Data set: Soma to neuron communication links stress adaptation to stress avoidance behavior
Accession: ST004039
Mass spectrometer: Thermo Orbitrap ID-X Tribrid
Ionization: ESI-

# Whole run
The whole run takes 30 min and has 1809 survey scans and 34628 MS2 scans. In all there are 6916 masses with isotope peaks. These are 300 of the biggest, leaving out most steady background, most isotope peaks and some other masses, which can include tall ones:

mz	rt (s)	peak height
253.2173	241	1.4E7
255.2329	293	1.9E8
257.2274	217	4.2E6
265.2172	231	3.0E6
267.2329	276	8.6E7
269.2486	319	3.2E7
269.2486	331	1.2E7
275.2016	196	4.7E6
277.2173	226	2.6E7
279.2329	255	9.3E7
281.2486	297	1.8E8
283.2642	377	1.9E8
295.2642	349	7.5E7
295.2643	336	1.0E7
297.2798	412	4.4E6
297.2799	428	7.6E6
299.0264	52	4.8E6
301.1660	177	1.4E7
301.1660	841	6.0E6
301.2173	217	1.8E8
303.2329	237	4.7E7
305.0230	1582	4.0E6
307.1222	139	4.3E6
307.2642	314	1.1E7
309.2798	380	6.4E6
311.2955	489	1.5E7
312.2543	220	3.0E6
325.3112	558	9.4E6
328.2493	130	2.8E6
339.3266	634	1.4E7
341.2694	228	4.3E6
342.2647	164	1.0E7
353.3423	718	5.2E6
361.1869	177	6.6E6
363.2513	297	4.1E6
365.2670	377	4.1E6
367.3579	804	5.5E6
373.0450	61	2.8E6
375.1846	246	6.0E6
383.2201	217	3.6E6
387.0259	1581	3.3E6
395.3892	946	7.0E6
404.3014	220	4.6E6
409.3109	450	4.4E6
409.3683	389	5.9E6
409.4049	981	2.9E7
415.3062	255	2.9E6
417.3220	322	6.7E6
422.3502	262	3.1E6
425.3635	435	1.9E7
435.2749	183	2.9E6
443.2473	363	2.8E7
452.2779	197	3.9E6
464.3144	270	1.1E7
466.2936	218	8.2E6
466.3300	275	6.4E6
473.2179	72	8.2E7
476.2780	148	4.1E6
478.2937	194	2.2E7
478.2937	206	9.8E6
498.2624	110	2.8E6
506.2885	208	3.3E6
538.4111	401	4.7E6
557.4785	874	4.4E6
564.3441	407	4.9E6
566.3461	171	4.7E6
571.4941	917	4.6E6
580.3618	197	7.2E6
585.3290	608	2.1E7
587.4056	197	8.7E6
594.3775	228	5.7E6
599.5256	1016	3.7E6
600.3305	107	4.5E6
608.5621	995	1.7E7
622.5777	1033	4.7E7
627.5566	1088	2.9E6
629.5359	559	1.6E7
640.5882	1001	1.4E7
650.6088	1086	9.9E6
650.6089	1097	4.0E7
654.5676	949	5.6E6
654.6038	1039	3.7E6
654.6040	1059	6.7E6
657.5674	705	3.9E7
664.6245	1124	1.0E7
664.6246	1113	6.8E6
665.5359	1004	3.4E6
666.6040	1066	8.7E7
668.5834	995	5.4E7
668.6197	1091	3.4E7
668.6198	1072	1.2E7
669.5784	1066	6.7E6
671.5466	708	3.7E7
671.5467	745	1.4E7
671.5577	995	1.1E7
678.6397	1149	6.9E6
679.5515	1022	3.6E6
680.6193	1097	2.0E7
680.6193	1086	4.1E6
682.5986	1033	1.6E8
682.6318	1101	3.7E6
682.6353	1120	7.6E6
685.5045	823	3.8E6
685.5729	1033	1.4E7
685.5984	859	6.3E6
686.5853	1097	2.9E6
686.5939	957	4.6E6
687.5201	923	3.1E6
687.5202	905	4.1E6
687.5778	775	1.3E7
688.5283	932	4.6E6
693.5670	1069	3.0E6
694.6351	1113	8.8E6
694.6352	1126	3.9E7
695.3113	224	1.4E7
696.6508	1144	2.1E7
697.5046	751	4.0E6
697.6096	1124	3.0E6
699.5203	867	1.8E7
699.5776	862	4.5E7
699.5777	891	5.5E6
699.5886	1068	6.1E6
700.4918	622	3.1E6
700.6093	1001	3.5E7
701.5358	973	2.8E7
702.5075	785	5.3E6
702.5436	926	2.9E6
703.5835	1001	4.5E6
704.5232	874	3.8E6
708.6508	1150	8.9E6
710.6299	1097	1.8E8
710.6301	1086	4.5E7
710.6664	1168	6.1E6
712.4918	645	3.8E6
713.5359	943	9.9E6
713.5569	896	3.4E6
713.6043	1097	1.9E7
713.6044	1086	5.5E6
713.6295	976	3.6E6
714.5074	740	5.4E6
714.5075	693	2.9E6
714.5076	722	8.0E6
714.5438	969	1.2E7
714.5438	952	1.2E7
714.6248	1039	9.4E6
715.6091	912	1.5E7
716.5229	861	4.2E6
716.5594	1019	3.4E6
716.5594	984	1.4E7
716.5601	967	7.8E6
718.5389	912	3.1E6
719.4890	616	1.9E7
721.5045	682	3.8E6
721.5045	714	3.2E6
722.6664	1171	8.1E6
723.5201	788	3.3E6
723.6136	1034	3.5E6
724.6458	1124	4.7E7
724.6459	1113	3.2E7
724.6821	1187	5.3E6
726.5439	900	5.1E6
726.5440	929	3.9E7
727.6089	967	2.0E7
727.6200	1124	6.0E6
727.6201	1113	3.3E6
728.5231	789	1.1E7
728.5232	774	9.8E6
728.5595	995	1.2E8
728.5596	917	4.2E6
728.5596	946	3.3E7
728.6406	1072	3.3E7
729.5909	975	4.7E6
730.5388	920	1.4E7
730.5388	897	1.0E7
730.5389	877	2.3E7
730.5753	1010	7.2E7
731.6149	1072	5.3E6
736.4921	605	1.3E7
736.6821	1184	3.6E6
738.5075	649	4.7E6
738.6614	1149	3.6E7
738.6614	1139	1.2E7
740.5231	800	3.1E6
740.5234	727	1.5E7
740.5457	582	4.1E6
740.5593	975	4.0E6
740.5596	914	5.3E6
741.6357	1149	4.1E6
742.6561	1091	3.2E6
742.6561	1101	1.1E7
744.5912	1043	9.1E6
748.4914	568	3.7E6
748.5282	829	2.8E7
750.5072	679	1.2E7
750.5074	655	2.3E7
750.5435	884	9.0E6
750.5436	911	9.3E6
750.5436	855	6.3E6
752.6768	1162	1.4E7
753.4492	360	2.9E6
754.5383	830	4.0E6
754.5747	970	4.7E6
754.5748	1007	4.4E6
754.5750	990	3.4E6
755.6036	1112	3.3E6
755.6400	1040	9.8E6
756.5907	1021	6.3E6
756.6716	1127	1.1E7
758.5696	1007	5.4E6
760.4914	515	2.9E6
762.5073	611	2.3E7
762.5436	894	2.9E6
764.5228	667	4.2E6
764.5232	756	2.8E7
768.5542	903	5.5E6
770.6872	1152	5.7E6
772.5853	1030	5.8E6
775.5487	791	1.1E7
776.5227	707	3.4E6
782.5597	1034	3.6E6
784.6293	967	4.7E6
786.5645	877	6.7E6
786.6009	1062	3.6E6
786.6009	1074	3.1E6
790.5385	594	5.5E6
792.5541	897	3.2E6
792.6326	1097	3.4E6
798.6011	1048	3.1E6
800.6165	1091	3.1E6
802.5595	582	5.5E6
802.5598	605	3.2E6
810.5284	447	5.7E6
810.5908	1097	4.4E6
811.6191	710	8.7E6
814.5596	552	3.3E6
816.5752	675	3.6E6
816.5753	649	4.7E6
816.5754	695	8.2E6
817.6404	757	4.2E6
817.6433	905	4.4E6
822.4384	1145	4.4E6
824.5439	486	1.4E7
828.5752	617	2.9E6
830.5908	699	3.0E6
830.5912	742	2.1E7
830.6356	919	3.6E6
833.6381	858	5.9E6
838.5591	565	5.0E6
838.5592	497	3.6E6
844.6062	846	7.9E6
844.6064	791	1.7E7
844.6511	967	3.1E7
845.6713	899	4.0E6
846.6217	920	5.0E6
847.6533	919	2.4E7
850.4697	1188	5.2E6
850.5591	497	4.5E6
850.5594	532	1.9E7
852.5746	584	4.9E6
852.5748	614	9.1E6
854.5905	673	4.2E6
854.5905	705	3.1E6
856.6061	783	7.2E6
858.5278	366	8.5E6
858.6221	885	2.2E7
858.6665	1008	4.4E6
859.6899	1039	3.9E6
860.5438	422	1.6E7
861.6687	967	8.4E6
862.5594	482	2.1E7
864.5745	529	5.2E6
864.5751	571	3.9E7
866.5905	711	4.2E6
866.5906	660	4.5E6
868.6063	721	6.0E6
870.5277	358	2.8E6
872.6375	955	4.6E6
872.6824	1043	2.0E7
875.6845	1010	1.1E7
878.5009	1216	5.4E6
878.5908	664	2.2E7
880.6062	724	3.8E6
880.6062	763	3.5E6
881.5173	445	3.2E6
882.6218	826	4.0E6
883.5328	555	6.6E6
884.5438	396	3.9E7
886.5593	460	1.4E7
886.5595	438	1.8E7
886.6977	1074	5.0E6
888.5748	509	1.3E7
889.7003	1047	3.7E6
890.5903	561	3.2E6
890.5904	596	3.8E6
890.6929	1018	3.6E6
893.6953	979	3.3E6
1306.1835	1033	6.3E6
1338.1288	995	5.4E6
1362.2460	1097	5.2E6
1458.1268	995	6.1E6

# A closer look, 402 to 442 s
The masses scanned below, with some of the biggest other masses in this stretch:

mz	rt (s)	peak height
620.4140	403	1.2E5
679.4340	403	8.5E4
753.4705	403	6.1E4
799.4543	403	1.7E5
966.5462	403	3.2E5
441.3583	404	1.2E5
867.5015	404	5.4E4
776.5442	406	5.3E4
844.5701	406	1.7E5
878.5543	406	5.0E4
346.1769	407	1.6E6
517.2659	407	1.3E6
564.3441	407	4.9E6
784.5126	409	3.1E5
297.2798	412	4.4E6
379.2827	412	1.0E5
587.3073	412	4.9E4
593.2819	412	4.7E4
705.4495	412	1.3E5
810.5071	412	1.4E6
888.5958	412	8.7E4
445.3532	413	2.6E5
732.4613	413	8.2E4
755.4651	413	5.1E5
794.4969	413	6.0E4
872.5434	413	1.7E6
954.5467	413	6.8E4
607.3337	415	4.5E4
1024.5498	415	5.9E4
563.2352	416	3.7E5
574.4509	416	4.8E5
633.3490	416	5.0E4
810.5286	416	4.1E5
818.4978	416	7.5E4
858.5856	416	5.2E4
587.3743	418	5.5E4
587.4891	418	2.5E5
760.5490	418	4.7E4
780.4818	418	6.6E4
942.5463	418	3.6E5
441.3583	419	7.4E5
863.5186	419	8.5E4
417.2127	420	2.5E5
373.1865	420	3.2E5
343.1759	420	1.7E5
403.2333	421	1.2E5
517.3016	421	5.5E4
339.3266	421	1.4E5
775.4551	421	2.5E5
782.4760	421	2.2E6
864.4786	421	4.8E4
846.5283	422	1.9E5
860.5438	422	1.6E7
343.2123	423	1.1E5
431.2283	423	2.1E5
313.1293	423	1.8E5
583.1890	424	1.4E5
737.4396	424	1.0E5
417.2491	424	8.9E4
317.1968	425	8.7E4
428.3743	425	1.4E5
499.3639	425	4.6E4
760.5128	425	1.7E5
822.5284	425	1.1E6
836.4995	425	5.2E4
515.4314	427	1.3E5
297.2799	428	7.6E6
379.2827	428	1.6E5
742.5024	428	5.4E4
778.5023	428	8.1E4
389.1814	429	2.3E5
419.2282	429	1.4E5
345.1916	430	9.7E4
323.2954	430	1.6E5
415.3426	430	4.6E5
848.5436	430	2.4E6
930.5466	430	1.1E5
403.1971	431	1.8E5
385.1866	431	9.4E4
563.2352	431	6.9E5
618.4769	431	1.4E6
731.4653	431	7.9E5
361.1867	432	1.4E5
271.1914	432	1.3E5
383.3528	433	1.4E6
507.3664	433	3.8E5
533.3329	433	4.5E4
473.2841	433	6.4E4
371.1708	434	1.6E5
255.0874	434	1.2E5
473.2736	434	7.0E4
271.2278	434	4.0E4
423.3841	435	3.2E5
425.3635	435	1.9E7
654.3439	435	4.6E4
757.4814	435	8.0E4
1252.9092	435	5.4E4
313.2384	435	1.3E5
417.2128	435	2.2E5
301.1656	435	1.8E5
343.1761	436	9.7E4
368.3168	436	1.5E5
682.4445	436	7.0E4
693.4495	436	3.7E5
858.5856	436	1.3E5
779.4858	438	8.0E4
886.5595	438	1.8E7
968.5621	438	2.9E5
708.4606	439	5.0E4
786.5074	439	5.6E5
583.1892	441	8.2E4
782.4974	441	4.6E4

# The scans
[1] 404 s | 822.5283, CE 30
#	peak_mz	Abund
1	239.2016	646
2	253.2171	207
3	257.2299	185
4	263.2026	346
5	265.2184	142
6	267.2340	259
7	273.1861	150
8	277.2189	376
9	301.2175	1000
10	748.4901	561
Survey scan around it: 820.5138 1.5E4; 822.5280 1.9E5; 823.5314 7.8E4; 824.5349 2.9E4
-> Lipid: PC 35:6 (C43H74NO8P, [M+CH3COO]-).
Assigned peaks:
m/z 301.2175 C20H29O2-
m/z 273.1861 C18H25O2-
m/z 263.2026 C17H27O2-
m/z 253.2171 C16H29O2-
m/z 239.2016 C15H27O2-

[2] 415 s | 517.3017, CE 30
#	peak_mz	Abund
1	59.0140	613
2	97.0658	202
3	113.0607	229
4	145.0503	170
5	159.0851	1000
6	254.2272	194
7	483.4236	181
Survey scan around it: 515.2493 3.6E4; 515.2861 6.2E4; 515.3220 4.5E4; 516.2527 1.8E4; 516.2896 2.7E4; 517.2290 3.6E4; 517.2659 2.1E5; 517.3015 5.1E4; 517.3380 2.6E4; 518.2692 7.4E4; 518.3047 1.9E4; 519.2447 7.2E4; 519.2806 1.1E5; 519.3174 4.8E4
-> Formula: undetermined. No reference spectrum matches. The spectrum may be mixed.

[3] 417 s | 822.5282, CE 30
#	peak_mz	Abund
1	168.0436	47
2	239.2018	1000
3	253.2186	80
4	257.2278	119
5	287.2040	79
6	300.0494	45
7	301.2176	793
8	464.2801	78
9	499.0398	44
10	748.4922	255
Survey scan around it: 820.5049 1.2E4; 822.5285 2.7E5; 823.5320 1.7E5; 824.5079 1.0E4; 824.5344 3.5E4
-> Level 3: PC 15:1_20:5 | C43H74NO8P | [M+CH3COO]-.
Assigned peaks:
m/z 748.4922 C42H71NO8P- loss of C3H6O2
m/z 301.2176 C20H29O2-
m/z 300.0494 C8H15NO9P-
m/z 257.2278 C19H29-
m/z 239.2018 C15H27O2-
m/z 168.0436 C4H11NO4P-

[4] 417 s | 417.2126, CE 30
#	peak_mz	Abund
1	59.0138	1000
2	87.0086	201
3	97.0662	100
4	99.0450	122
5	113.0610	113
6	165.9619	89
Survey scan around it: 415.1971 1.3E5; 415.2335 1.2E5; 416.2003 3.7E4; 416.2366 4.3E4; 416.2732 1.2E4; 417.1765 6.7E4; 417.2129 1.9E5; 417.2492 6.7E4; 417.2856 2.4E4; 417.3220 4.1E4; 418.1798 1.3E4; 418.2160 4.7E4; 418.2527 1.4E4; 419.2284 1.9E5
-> Composition C20H33O9-; not identified further. Estimated probability 0.97.
Assigned peaks:
m/z 113.0610 C6H9O2-
m/z 99.0450 C5H7O2-
m/z 97.0662 C6H9O-
m/z 87.0086 C3H3O3-
m/z 59.0138 C2H3O2-

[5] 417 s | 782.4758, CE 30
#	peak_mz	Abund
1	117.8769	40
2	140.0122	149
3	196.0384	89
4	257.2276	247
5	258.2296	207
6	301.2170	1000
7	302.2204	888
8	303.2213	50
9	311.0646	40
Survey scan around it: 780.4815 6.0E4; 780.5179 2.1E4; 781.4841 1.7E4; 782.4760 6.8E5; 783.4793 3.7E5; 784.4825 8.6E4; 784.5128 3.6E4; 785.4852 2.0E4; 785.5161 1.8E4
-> [M-H]- of PE 20:5_20:5, C45H70NO8P (rule-based lipid annotation).
Assigned peaks:
m/z 301.2170 C20H29O2-
m/z 257.2276 C19H29-
m/z 196.0384 C5H11NO5P-
m/z 140.0122 C2H7NO4P-

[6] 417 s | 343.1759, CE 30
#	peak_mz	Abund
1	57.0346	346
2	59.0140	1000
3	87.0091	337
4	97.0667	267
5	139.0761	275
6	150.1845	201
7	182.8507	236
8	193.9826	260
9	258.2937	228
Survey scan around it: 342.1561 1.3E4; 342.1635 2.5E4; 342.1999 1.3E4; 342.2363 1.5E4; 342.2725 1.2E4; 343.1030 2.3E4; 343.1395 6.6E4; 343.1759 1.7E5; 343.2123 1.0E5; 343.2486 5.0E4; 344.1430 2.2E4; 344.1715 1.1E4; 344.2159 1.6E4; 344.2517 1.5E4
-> Composition C17H27O7-; not identified further. Estimated probability 0.99.
Assigned peaks:
m/z 139.0761 C8H11O2-
m/z 97.0667 C6H9O-
m/z 87.0091 C3H3O3-
m/z 59.0140 C2H3O2-
m/z 57.0346 C3H5O-

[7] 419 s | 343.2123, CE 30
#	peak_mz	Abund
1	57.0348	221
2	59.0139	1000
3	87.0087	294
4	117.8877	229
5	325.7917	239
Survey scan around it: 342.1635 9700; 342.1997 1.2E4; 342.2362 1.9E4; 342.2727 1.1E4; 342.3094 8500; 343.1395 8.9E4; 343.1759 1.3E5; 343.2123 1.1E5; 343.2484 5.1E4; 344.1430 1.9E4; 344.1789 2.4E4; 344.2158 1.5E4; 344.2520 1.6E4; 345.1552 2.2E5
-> Composition C18H31O6-; not identified further. Estimated probability 0.91.
Assigned peaks:
m/z 87.0087 C3H3O3-
m/z 59.0139 C2H3O2-
m/z 57.0348 C3H5O-

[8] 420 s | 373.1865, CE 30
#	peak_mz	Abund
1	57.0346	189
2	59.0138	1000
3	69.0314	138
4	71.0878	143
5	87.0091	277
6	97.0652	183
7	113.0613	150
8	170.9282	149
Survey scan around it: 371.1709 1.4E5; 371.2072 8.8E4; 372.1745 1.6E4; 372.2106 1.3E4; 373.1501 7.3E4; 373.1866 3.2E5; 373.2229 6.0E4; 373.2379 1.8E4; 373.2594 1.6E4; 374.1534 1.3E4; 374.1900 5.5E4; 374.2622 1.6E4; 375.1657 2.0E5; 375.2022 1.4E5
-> Composition C18H29O8-; not identified further. Estimated probability 0.98.
Assigned peaks:
m/z 113.0613 C6H9O2-
m/z 97.0652 C6H9O-
m/z 87.0091 C3H3O3-
m/z 59.0138 C2H3O2-
m/z 57.0346 C3H5O-

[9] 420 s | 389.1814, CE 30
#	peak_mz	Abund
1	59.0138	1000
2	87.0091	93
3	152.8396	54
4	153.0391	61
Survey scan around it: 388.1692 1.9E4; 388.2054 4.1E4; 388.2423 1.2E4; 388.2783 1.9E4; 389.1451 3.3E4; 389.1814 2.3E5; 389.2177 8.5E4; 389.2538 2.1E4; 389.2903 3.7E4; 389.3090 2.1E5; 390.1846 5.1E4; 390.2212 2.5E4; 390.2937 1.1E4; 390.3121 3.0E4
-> Composition C18H29O9-; not identified further. Estimated probability 0.96.
Assigned peaks:
m/z 87.0091 C3H3O3-
m/z 59.0138 C2H3O2-

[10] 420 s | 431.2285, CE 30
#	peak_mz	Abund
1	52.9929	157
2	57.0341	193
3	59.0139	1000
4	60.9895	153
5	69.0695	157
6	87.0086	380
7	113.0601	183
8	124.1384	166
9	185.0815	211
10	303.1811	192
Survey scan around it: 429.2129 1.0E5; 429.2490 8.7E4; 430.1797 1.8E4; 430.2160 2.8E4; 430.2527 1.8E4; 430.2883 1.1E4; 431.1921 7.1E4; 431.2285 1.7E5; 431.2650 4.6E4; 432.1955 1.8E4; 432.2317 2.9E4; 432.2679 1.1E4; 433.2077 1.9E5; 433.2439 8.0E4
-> Composition C21H35O9-; not identified further. Estimated probability 1.00.
Assigned peaks:
m/z 303.1811 C15H27O6-
m/z 185.0815 C9H13O4-
m/z 113.0601 C6H9O2-
m/z 87.0086 C3H3O3-
m/z 59.0139 C2H3O2-
m/z 57.0341 C3H5O-

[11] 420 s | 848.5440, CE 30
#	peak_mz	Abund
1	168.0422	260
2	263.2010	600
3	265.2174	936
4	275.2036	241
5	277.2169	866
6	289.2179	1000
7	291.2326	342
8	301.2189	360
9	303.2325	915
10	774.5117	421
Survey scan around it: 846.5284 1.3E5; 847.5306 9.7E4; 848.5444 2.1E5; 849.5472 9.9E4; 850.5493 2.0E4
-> phosphatidylcholine; PC 37:7; C45H76NO8P; [M+CH3COO]-.
Assigned peaks:
m/z 303.2325 C20H31O2-
m/z 291.2326 C19H31O2-
m/z 289.2179 C19H29O2-
m/z 277.2169 C18H29O2-
m/z 265.2174 C17H29O2-
m/z 263.2010 C17H27O2-
m/z 168.0422 C4H11NO4P-

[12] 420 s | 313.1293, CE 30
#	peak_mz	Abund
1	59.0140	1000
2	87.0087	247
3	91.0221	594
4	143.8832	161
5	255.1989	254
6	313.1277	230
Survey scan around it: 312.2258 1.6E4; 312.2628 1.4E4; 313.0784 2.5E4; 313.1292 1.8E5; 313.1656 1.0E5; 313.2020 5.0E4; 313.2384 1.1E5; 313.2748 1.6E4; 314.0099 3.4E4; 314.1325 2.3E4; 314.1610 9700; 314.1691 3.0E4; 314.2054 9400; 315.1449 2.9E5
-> Composition C15H21O7-; not identified further. Another ion of the same compound would help confirm this. Estimated probability 0.92.
Assigned peaks:
m/z 313.1277 precursor
m/z 87.0087 C3H3O3-
m/z 59.0140 C2H3O2-

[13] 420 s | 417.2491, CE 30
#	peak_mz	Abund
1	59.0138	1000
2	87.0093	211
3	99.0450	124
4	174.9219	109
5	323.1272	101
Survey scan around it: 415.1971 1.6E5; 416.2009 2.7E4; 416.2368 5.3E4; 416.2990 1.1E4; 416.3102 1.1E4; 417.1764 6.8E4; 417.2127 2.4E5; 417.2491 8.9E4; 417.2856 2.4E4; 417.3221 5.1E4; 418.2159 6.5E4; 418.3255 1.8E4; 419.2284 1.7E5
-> Composition C21H37O8-; not identified further. Estimated probability 0.98.
Assigned peaks:
m/z 99.0450 C5H7O2-
m/z 87.0093 C3H3O3-
m/z 59.0138 C2H3O2-

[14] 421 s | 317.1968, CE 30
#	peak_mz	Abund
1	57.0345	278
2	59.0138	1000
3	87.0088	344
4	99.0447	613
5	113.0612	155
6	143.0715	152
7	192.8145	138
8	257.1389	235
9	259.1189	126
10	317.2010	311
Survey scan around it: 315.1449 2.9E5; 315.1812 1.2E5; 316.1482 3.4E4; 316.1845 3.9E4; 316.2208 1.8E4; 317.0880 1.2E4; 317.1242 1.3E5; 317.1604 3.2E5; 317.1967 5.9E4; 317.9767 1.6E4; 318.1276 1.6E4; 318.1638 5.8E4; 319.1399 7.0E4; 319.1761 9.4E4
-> Composition C16H29O6-; not identified further. Estimated probability 0.98.
Assigned peaks:
m/z 259.1189 C12H19O6- loss of C4H10
m/z 257.1389 C13H21O5- loss of C3H8O
m/z 143.0715 C7H11O3-
m/z 113.0612 C6H9O2-
m/z 99.0447 C5H7O2-
m/z 87.0088 C3H3O3-
m/z 59.0138 C2H3O2-
m/z 57.0345 C3H5O-

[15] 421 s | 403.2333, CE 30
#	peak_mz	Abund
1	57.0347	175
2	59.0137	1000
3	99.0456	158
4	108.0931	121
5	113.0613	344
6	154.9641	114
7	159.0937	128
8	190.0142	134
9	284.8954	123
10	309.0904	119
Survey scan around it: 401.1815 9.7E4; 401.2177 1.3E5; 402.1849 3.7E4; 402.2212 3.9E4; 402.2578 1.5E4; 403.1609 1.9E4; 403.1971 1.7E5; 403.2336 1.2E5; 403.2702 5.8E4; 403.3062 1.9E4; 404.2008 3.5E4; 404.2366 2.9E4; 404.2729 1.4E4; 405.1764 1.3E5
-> Composition C20H35O8-; not identified further. Estimated probability 0.99.
Assigned peaks:
m/z 113.0613 C6H9O2-
m/z 99.0456 C5H7O2-
m/z 59.0137 C2H3O2-
m/z 57.0347 C3H5O-

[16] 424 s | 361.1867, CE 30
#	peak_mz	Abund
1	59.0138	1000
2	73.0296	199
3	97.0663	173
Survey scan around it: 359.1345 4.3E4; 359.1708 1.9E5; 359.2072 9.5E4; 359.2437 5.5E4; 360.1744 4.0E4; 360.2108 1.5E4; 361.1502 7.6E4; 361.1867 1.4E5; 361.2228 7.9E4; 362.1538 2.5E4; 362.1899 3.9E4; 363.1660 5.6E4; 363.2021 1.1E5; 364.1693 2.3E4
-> Composition C17H29O8-; not identified further. Estimated probability 0.98. The spectrum may be mixed.
Assigned peaks:
m/z 97.0663 C6H9O-
m/z 73.0296 C3H5O2-
m/z 59.0138 C2H3O2-

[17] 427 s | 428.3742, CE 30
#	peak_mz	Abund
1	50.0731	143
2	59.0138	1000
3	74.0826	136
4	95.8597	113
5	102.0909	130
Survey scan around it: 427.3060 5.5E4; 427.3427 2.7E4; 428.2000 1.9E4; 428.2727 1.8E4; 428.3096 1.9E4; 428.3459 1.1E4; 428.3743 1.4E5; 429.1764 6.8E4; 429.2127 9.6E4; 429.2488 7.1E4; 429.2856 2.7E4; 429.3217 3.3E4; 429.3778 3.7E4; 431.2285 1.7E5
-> Composition C25H50NO4-; not identified further. Estimated probability 0.93.
Assigned peaks:
m/z 59.0138 C2H3O2-

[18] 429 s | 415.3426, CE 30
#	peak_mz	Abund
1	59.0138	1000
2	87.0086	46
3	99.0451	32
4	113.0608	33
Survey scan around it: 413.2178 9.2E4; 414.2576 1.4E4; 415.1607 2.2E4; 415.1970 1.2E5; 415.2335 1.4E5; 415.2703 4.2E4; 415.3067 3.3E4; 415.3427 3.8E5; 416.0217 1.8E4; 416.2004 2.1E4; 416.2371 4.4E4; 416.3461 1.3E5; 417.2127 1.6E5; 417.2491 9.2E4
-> Composition C24H47O5-; not identified further. Estimated probability 0.90.
Assigned peaks:
m/z 87.0086 C3H3O3-
m/z 59.0138 C2H3O2-

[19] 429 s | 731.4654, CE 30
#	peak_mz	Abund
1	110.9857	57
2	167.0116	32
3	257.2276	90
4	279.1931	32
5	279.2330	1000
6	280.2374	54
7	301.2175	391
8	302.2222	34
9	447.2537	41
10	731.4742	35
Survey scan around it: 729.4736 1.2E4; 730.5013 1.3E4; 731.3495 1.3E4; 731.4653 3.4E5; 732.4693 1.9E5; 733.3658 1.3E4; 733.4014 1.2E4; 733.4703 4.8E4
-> C42H68O8P-; most likely C42H69O8P as [M-H]-. No structure assigned. Estimated probability 0.99. Likely class: Glycerophospholipids.
Ranked candidates for C42H69O8P [M-H]-:
CCC=CCC=CCC=CCC=CCC=CCCCC(=O)OC(COC(=O)CCCCCCCC=CCC=CCCCCC)COP(=O)(O)OC: 46%
CCC=CCC=CCC=CCC=CCC=CCCCC(=O)OCC(COP(=O)(O)OC)OC(=O)CCCCCCCC=CCC=CCCCCC (in silico): 6%
something else: 48%
Assigned peaks:
m/z 731.4742 precursor
m/z 301.2175 C20H29O2-
m/z 279.2330 C18H31O2-
m/z 257.2276 C19H29-
m/z 110.9857 CH4O4P-

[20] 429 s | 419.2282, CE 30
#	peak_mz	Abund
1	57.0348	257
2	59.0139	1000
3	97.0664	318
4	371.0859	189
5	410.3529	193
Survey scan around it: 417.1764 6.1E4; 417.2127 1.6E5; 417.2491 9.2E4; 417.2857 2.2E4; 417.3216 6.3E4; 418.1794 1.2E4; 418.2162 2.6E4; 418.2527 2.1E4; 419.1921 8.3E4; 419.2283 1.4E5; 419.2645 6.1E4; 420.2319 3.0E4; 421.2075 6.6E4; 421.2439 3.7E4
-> Composition C20H35O9-; not identified further. Estimated probability 0.97.
Assigned peaks:
m/z 97.0664 C6H9O-
m/z 59.0139 C2H3O2-
m/z 57.0348 C3H5O-

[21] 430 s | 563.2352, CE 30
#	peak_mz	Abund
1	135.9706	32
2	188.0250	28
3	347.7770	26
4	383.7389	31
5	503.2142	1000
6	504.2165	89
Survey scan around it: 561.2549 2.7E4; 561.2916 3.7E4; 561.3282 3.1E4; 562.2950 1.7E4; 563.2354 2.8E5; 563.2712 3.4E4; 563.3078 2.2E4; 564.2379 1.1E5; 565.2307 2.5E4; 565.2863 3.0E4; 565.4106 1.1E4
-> Precursor ion composition C25H30F3N8O4-; no structure assigned.
Assigned peaks:
m/z 503.2142 C23H26F3N8O2- loss of C2H4O2

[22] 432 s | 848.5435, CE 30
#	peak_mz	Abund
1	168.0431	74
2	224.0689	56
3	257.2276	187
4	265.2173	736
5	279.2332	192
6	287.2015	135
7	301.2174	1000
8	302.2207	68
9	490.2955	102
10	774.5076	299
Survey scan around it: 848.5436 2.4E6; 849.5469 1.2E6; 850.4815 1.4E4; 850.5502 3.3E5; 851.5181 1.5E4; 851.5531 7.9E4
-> Level 3: PC 17:2_20:5 | C45H76NO8P | [M+CH3COO]-.
Assigned peaks:
m/z 774.5076 C44H73NO8P- loss of C3H6O2
m/z 301.2174 C20H29O2-
m/z 287.2015 C19H27O2-
m/z 279.2332 C18H31O2-
m/z 265.2173 C17H29O2-
m/z 257.2276 C19H29-
m/z 224.0689 C7H15NO5P-
m/z 168.0431 C4H11NO4P-

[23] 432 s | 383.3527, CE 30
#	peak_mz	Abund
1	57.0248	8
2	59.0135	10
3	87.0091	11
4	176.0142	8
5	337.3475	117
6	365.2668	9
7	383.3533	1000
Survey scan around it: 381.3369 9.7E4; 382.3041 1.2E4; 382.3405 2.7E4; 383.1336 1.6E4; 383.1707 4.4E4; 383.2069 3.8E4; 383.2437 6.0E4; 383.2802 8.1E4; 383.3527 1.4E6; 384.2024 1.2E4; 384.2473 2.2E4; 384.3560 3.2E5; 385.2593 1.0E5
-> Composition C24H47O3-; not identified further. Estimated probability 1.00. Likely class: Fatty Acyls.
Assigned peaks:
m/z 383.3533 precursor
m/z 337.3475 C23H45O- loss of CH2O2
m/z 87.0091 C3H3O3-
m/z 59.0135 C2H3O2-

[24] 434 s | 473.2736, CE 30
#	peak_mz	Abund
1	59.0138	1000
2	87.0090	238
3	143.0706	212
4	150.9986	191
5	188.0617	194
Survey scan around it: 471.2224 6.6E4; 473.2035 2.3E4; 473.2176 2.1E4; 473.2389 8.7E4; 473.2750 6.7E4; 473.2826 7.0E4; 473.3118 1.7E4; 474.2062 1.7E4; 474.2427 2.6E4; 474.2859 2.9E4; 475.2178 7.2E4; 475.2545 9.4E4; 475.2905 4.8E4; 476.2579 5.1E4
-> Formula: undetermined. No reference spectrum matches. The spectrum may be mixed.

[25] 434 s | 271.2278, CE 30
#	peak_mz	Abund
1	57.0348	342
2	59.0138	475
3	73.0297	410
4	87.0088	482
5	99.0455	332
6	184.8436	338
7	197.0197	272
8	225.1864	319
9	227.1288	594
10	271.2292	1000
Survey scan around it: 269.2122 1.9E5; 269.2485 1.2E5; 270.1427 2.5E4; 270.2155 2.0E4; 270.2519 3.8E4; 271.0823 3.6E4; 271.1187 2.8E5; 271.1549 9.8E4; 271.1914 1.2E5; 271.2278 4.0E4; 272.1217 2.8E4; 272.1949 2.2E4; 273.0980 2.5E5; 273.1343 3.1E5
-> Ion formula probably C16H31O3-. Another ion of the same compound would help confirm this. Estimated probability 0.83. The spectrum may be mixed.
Assigned peaks:
m/z 271.2292 precursor
m/z 225.1864 C14H25O2- loss of C2H6O
m/z 99.0455 C5H7O2-
m/z 87.0088 C3H3O3-
m/z 73.0297 C3H5O2-
m/z 59.0138 C2H3O2-
m/z 57.0348 C3H5O-

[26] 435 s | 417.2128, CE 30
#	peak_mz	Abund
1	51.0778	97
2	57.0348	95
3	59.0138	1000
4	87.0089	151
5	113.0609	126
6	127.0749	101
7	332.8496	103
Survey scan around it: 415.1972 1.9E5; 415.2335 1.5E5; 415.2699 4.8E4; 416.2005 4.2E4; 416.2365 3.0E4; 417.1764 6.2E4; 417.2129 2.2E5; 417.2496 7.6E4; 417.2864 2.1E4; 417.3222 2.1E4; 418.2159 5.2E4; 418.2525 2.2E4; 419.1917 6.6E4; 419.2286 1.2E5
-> Composition C20H33O9-; not identified further. Estimated probability 0.97.
Assigned peaks:
m/z 113.0609 C6H9O2-
m/z 87.0089 C3H3O3-
m/z 59.0138 C2H3O2-
m/z 57.0348 C3H5O-

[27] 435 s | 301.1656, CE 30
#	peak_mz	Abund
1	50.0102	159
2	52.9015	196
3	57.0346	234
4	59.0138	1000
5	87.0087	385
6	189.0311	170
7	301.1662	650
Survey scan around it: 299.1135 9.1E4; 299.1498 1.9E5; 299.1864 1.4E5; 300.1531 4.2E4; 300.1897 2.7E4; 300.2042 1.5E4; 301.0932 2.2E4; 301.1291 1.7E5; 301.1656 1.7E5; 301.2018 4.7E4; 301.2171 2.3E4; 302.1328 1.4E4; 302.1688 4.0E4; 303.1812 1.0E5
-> Composition C15H25O6-; not identified further. Estimated probability 0.99.
Assigned peaks:
m/z 301.1662 precursor
m/z 87.0087 C3H3O3-
m/z 59.0138 C2H3O2-
m/z 57.0346 C3H5O-

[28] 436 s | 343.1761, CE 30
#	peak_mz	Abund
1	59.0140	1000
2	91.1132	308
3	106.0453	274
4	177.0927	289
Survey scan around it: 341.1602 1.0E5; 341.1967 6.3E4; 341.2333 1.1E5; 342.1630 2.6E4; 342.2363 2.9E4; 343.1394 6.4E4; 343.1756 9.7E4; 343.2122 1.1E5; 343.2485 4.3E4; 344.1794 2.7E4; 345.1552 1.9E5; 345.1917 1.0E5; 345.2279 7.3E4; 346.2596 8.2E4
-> Composition C17H27O7-; not identified further. Estimated probability 0.92.
Assigned peaks:
m/z 177.0927 C11H13O2-
m/z 59.0140 C2H3O2-

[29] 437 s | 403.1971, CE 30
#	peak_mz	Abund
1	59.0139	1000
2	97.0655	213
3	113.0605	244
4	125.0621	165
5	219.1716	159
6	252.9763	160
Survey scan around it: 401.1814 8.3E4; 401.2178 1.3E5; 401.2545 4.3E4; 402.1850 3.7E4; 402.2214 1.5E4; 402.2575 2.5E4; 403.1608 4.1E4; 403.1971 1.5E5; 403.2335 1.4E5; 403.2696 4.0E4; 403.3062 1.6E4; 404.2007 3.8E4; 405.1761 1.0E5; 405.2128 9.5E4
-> Composition C19H31O9-; not identified further. Estimated probability 0.99.
Assigned peaks:
m/z 113.0605 C6H9O2-
m/z 97.0655 C6H9O-
m/z 59.0139 C2H3O2-

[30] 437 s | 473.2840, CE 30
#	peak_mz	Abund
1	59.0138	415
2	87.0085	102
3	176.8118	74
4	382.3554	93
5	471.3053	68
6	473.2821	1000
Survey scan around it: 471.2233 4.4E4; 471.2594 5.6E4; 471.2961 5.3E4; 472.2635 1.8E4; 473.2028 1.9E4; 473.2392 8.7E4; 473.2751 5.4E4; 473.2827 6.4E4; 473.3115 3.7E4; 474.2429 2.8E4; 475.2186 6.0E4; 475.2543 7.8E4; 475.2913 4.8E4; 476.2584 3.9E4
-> Ranked ion formulas (unconfirmed): C27H41N2O3S-, score 0.31. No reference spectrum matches. The spectrum may be mixed.

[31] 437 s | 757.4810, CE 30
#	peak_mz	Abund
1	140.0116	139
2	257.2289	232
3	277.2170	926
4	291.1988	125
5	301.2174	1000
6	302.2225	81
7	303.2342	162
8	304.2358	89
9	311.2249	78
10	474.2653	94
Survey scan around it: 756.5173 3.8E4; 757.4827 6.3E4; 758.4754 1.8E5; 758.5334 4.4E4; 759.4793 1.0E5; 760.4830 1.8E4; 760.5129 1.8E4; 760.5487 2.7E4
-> C44H70O8P-; most likely C44H71O8P as [M-H]-. No structure assigned. Estimated probability 0.79. Likely class: Glycerophospholipids.
Ranked candidates for C44H71O8P [M-H]-:
CCC=CCC=CCC=CCC=CCC=CCCCCCC(=O)OC(COC(=O)CCCCCCCC=CCC=CCC=CCC)COP(=O)(O)OC: 17%
CCC=CCC=CCC=CCC=CCCCCCCC(=O)OCC(COP(=O)(O)OC)OC(=O)CCCCCCC=CCC=CCC=CCC=CCC: 4%
CCC=CCC=CCC=CCC=CCC=CCCCC(=O)OC(COC(=O)CCCCCCCCCC=CCC=CCC=CCC)COP(=O)(O)OC: 4%
something else: 75%
Assigned peaks:
m/z 301.2174 C20H29O2-
m/z 277.2170 C18H29O2-
m/z 140.0116 C6H4O4-•

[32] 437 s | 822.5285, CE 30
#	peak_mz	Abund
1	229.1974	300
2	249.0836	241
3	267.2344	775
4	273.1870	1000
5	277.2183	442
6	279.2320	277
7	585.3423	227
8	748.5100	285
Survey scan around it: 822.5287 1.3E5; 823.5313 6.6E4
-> Composition C45H77NO10P-; not identified further. Estimated probability 0.96. Likely class: Glycerophospholipids.
Assigned peaks:
m/z 277.2183 C18H29O2-
m/z 273.1870 C18H25O2-

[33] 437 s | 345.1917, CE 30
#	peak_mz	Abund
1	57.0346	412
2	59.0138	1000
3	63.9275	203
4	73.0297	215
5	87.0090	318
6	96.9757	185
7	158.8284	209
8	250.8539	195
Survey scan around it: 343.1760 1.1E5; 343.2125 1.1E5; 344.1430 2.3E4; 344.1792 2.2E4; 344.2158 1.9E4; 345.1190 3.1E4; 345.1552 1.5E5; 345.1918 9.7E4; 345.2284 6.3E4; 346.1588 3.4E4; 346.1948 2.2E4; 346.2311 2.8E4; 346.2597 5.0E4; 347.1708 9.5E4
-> Composition C17H29O7-; not identified further. Estimated probability 0.98.
Assigned peaks:
m/z 87.0090 C3H3O3-
m/z 73.0297 C3H5O2-
m/z 59.0138 C2H3O2-
m/z 57.0346 C3H5O-

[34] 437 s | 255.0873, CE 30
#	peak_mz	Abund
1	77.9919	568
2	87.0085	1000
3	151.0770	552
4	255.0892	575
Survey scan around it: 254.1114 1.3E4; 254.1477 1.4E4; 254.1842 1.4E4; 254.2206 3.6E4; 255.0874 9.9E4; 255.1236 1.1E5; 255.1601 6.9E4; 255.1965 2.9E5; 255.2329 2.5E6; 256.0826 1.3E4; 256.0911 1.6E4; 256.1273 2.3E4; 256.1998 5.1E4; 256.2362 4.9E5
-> Composition C12H15O6-; not identified further. Estimated probability 0.91.
Ranked candidates for C12H16O6 [M-H]-:
O=C1C(O)C(O)C(O)C(=O)C1C1CCC2OC2C1: 18%
something else: 82%
Assigned peaks:
m/z 255.0892 precursor
m/z 151.0770 C9H11O2-
m/z 87.0085 C3H3O3-

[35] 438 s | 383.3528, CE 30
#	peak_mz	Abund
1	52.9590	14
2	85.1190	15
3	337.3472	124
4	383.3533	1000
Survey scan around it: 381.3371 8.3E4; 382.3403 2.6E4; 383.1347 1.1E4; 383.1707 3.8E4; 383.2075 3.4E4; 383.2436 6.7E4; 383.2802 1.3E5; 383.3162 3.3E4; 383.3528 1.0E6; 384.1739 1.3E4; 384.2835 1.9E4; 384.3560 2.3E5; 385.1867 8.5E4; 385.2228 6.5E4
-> Composition C24H47O3-; not identified further. Estimated probability 0.99. Likely class: Fatty Acyls.
Assigned peaks:
m/z 383.3533 precursor
m/z 337.3472 C23H45O- loss of CH2O2

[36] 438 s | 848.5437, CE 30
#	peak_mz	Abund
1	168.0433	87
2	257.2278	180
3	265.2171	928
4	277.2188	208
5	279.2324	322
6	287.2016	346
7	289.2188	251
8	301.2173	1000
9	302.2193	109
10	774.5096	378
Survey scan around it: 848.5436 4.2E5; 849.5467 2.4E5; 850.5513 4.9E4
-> Lipid: PC 37:7 (C45H76NO8P, [M+CH3COO]-).
Assigned peaks:
m/z 774.5096 C44H73NO8P- loss of C3H6O2
m/z 301.2173 C20H29O2-
m/z 287.2016 C19H27O2-
m/z 279.2324 C18H31O2-
m/z 265.2171 C17H29O2-
m/z 257.2278 C19H29-
m/z 168.0433 C4H11NO4P-

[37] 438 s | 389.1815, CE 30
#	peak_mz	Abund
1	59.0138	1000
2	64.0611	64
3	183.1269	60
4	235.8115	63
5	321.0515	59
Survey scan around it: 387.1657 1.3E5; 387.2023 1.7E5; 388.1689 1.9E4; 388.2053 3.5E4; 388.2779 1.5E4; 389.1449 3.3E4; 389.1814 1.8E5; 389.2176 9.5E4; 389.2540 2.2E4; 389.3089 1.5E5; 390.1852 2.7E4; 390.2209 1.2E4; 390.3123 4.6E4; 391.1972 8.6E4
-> Ion formula probably C18H29O9-. Estimated probability 0.85. The spectrum may be mixed.
Assigned peaks:
m/z 59.0138 C2H3O2-

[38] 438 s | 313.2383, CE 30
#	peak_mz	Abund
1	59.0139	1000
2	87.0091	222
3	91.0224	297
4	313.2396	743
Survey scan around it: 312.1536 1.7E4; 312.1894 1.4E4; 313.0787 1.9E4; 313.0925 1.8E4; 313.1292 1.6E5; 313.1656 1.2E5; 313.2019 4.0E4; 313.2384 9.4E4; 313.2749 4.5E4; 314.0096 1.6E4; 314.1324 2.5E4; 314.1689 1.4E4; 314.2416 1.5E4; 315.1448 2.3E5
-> Ion formula probably C18H33O4-. Estimated probability 0.57. The spectrum may be mixed.
Assigned peaks:
m/z 313.2396 precursor
m/z 87.0091 C3H3O3-
m/z 59.0139 C2H3O2-

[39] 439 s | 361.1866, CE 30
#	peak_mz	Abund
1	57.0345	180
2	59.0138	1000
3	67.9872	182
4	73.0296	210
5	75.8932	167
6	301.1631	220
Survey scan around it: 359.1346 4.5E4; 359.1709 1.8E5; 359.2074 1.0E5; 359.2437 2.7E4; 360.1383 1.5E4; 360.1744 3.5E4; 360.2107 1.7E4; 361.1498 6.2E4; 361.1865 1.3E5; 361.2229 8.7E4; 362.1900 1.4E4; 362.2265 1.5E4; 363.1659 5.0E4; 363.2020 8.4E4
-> Composition C17H29O8-; not identified further. Estimated probability 0.99.
Assigned peaks:
m/z 73.0296 C3H5O2-
m/z 59.0138 C2H3O2-
m/z 57.0345 C3H5O-

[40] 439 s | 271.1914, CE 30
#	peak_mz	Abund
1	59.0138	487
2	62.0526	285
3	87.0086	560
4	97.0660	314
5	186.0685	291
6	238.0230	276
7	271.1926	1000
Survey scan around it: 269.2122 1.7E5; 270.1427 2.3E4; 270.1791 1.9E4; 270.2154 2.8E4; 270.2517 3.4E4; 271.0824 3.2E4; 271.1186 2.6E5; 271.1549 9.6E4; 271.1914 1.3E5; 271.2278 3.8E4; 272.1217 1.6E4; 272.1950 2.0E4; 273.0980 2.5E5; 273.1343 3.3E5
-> Composition C15H27O4-; not identified further. Estimated probability 0.90.
Assigned peaks:
m/z 271.1926 precursor
m/z 97.0660 C6H9O-
m/z 87.0086 C3H3O3-
m/z 59.0138 C2H3O2-

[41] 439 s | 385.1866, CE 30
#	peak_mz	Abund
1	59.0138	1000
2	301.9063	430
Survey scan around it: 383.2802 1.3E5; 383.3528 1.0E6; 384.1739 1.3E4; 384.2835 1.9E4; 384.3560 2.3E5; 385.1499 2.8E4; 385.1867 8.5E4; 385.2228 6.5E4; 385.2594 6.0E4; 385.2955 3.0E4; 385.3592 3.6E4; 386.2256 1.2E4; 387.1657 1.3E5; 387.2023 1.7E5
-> Ion formula probably C19H29O8-. A better scan would help confirm this. Estimated probability 0.83. The spectrum may be mixed.
Assigned peaks:
m/z 59.0138 C2H3O2-

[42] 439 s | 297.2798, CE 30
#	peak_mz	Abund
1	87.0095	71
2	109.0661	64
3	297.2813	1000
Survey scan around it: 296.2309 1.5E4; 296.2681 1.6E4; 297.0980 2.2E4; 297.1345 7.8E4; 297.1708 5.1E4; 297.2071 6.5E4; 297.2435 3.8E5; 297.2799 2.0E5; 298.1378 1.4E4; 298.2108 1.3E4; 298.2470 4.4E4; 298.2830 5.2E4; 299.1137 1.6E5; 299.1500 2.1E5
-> Ion formula probably C19H37O2-. A better scan would help confirm this. The spectrum may be mixed.

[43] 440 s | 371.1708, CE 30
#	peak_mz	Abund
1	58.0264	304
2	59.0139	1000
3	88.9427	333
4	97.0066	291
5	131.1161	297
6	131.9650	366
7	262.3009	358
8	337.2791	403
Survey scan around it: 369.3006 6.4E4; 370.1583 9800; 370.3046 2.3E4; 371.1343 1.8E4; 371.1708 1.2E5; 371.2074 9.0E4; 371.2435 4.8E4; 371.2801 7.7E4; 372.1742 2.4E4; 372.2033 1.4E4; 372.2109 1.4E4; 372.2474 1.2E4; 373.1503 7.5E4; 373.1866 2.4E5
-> Ion formula probably C18H27O8-. A better scan would help confirm this. Some main peaks are unassigned, so the spectrum may be mixed. The spectrum may be mixed.

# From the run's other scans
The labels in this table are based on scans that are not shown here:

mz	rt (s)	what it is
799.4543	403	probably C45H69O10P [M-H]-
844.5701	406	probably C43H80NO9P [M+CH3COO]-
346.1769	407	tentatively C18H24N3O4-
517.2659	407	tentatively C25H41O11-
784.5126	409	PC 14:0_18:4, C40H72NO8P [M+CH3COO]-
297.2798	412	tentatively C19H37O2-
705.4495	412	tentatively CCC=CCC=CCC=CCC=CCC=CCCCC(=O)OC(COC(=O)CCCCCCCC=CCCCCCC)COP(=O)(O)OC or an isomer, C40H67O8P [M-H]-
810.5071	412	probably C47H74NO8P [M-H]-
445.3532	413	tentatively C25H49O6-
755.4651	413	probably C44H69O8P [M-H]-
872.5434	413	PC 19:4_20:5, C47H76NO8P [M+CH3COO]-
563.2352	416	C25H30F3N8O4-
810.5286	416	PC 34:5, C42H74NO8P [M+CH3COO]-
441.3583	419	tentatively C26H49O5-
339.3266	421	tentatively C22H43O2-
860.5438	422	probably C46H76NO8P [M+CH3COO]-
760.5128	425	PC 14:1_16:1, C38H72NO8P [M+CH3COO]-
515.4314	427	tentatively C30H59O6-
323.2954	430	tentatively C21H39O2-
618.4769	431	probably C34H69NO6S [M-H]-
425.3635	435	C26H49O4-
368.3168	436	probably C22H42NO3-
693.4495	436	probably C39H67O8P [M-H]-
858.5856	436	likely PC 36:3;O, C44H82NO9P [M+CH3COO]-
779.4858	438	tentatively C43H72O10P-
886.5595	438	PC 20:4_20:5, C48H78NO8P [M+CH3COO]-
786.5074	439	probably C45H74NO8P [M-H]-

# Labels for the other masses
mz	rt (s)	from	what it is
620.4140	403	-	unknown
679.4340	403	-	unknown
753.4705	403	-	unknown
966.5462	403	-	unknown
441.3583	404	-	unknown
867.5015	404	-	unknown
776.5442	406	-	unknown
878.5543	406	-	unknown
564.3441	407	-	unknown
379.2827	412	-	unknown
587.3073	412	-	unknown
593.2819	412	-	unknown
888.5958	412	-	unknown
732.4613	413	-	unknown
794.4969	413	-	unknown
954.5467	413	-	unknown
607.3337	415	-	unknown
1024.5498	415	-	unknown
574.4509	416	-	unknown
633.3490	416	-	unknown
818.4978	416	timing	probably [M-H+HCOONa]- of the molecule that gives 810.5286 (PC 34:5)
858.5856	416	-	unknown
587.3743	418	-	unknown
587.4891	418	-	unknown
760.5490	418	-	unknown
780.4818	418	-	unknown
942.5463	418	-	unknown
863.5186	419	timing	probably [M+NO3]- of the molecule that gives 860.5438 (C46H76NO8P)
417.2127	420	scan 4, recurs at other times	C20H33O9- (perhaps background, or a peak's tail)
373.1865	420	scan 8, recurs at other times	C18H29O8- (perhaps background, or a peak's tail)
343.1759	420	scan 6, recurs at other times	C17H27O7- (perhaps background, or a peak's tail)
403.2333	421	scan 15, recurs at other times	C20H35O8- (perhaps background, or a peak's tail)
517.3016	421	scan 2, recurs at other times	unknown (perhaps background, or a peak's tail)
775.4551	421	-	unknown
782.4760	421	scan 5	PE 20:5_20:5, C45H70NO8P [M-H]-
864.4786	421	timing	probably [M-H+CH3COONa]- of the molecule that gives 782.4760 (PE 20:5_20:5)
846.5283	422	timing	probably [M+HCOO]- of the molecule that gives 860.5438 (C46H76NO8P)
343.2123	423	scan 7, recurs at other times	C18H31O6- (perhaps background, or a peak's tail)
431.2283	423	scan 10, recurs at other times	C21H35O9- (perhaps background, or a peak's tail)
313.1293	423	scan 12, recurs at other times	probably C15H21O7- (perhaps background, or a peak's tail)
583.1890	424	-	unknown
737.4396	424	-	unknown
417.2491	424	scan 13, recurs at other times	C21H37O8- (perhaps background, or a peak's tail)
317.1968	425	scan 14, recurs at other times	C16H29O6- (perhaps background, or a peak's tail)
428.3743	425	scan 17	C25H50NO4-
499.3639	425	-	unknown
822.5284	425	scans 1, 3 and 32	PC 35:6, C43H74NO8P [M+CH3COO]-
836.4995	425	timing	probably [M+Cl]- of the molecule that gives 860.5438 (C46H76NO8P)
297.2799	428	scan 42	tentatively C19H37O2- (the spectrum may be mixed)
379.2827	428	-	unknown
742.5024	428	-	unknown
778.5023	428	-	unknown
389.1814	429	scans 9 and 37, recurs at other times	C18H29O9- (perhaps background, or a peak's tail)
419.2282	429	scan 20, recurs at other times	C20H35O9- (perhaps background, or a peak's tail)
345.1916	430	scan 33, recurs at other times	C17H29O7- (perhaps background, or a peak's tail)
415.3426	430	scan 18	C24H47O5-
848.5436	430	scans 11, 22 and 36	PC 37:7, C45H76NO8P [M+CH3COO]-
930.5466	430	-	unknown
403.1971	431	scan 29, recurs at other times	C19H31O9- (perhaps background, or a peak's tail)
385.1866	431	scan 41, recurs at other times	tentatively C19H29O8- (the spectrum may be mixed) (perhaps background, or a peak's tail)
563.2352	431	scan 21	C25H30F3N8O4-
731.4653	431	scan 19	probably C42H69O8P [M-H]-
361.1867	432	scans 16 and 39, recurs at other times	C17H29O8- (the spectrum may be mixed) (perhaps background, or a peak's tail)
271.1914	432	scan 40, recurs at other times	C15H27O4- (perhaps background, or a peak's tail)
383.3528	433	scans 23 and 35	C24H47O3-
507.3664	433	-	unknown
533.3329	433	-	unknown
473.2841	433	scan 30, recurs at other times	unknown (perhaps background, or a peak's tail)
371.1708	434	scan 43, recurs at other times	tentatively C18H27O8- (the spectrum may be mixed) (perhaps background, or a peak's tail)
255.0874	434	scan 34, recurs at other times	C12H15O6- (perhaps background, or a peak's tail)
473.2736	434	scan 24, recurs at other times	unknown (perhaps background, or a peak's tail)
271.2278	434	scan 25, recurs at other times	tentatively C16H31O3- (the spectrum may be mixed) (perhaps background, or a peak's tail)
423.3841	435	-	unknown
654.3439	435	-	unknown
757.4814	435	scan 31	probably C44H71O8P [M-H]-
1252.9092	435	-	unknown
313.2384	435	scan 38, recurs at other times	tentatively C18H33O4- (the spectrum may be mixed) (perhaps background, or a peak's tail)
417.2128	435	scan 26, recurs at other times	C20H33O9- (perhaps background, or a peak's tail)
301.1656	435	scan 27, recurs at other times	C15H25O6- (perhaps background, or a peak's tail)
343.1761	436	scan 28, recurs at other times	C17H27O7- (perhaps background, or a peak's tail)
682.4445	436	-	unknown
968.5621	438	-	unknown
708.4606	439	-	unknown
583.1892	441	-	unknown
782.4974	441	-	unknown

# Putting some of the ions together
- At 416 s, 2 masses probably come from one molecule, PC 34:5 (C42H74NO8P): 810.5286 [M+CH3COO]- and 818.4978 [M-H+HCOONa]-.
- At 421 s, 2 masses probably come from one molecule, PE 20:5_20:5 (C45H70NO8P): 782.4760 [M-H]- and 864.4786 [M-H+CH3COONa]-.
- At 422 s, 4 masses probably come from one molecule, C46H76NO8P: 860.5438 [M+CH3COO]-, 846.5283 [M+HCOO]-, 836.4995 [M+Cl]- and 863.5186 [M+NO3]-.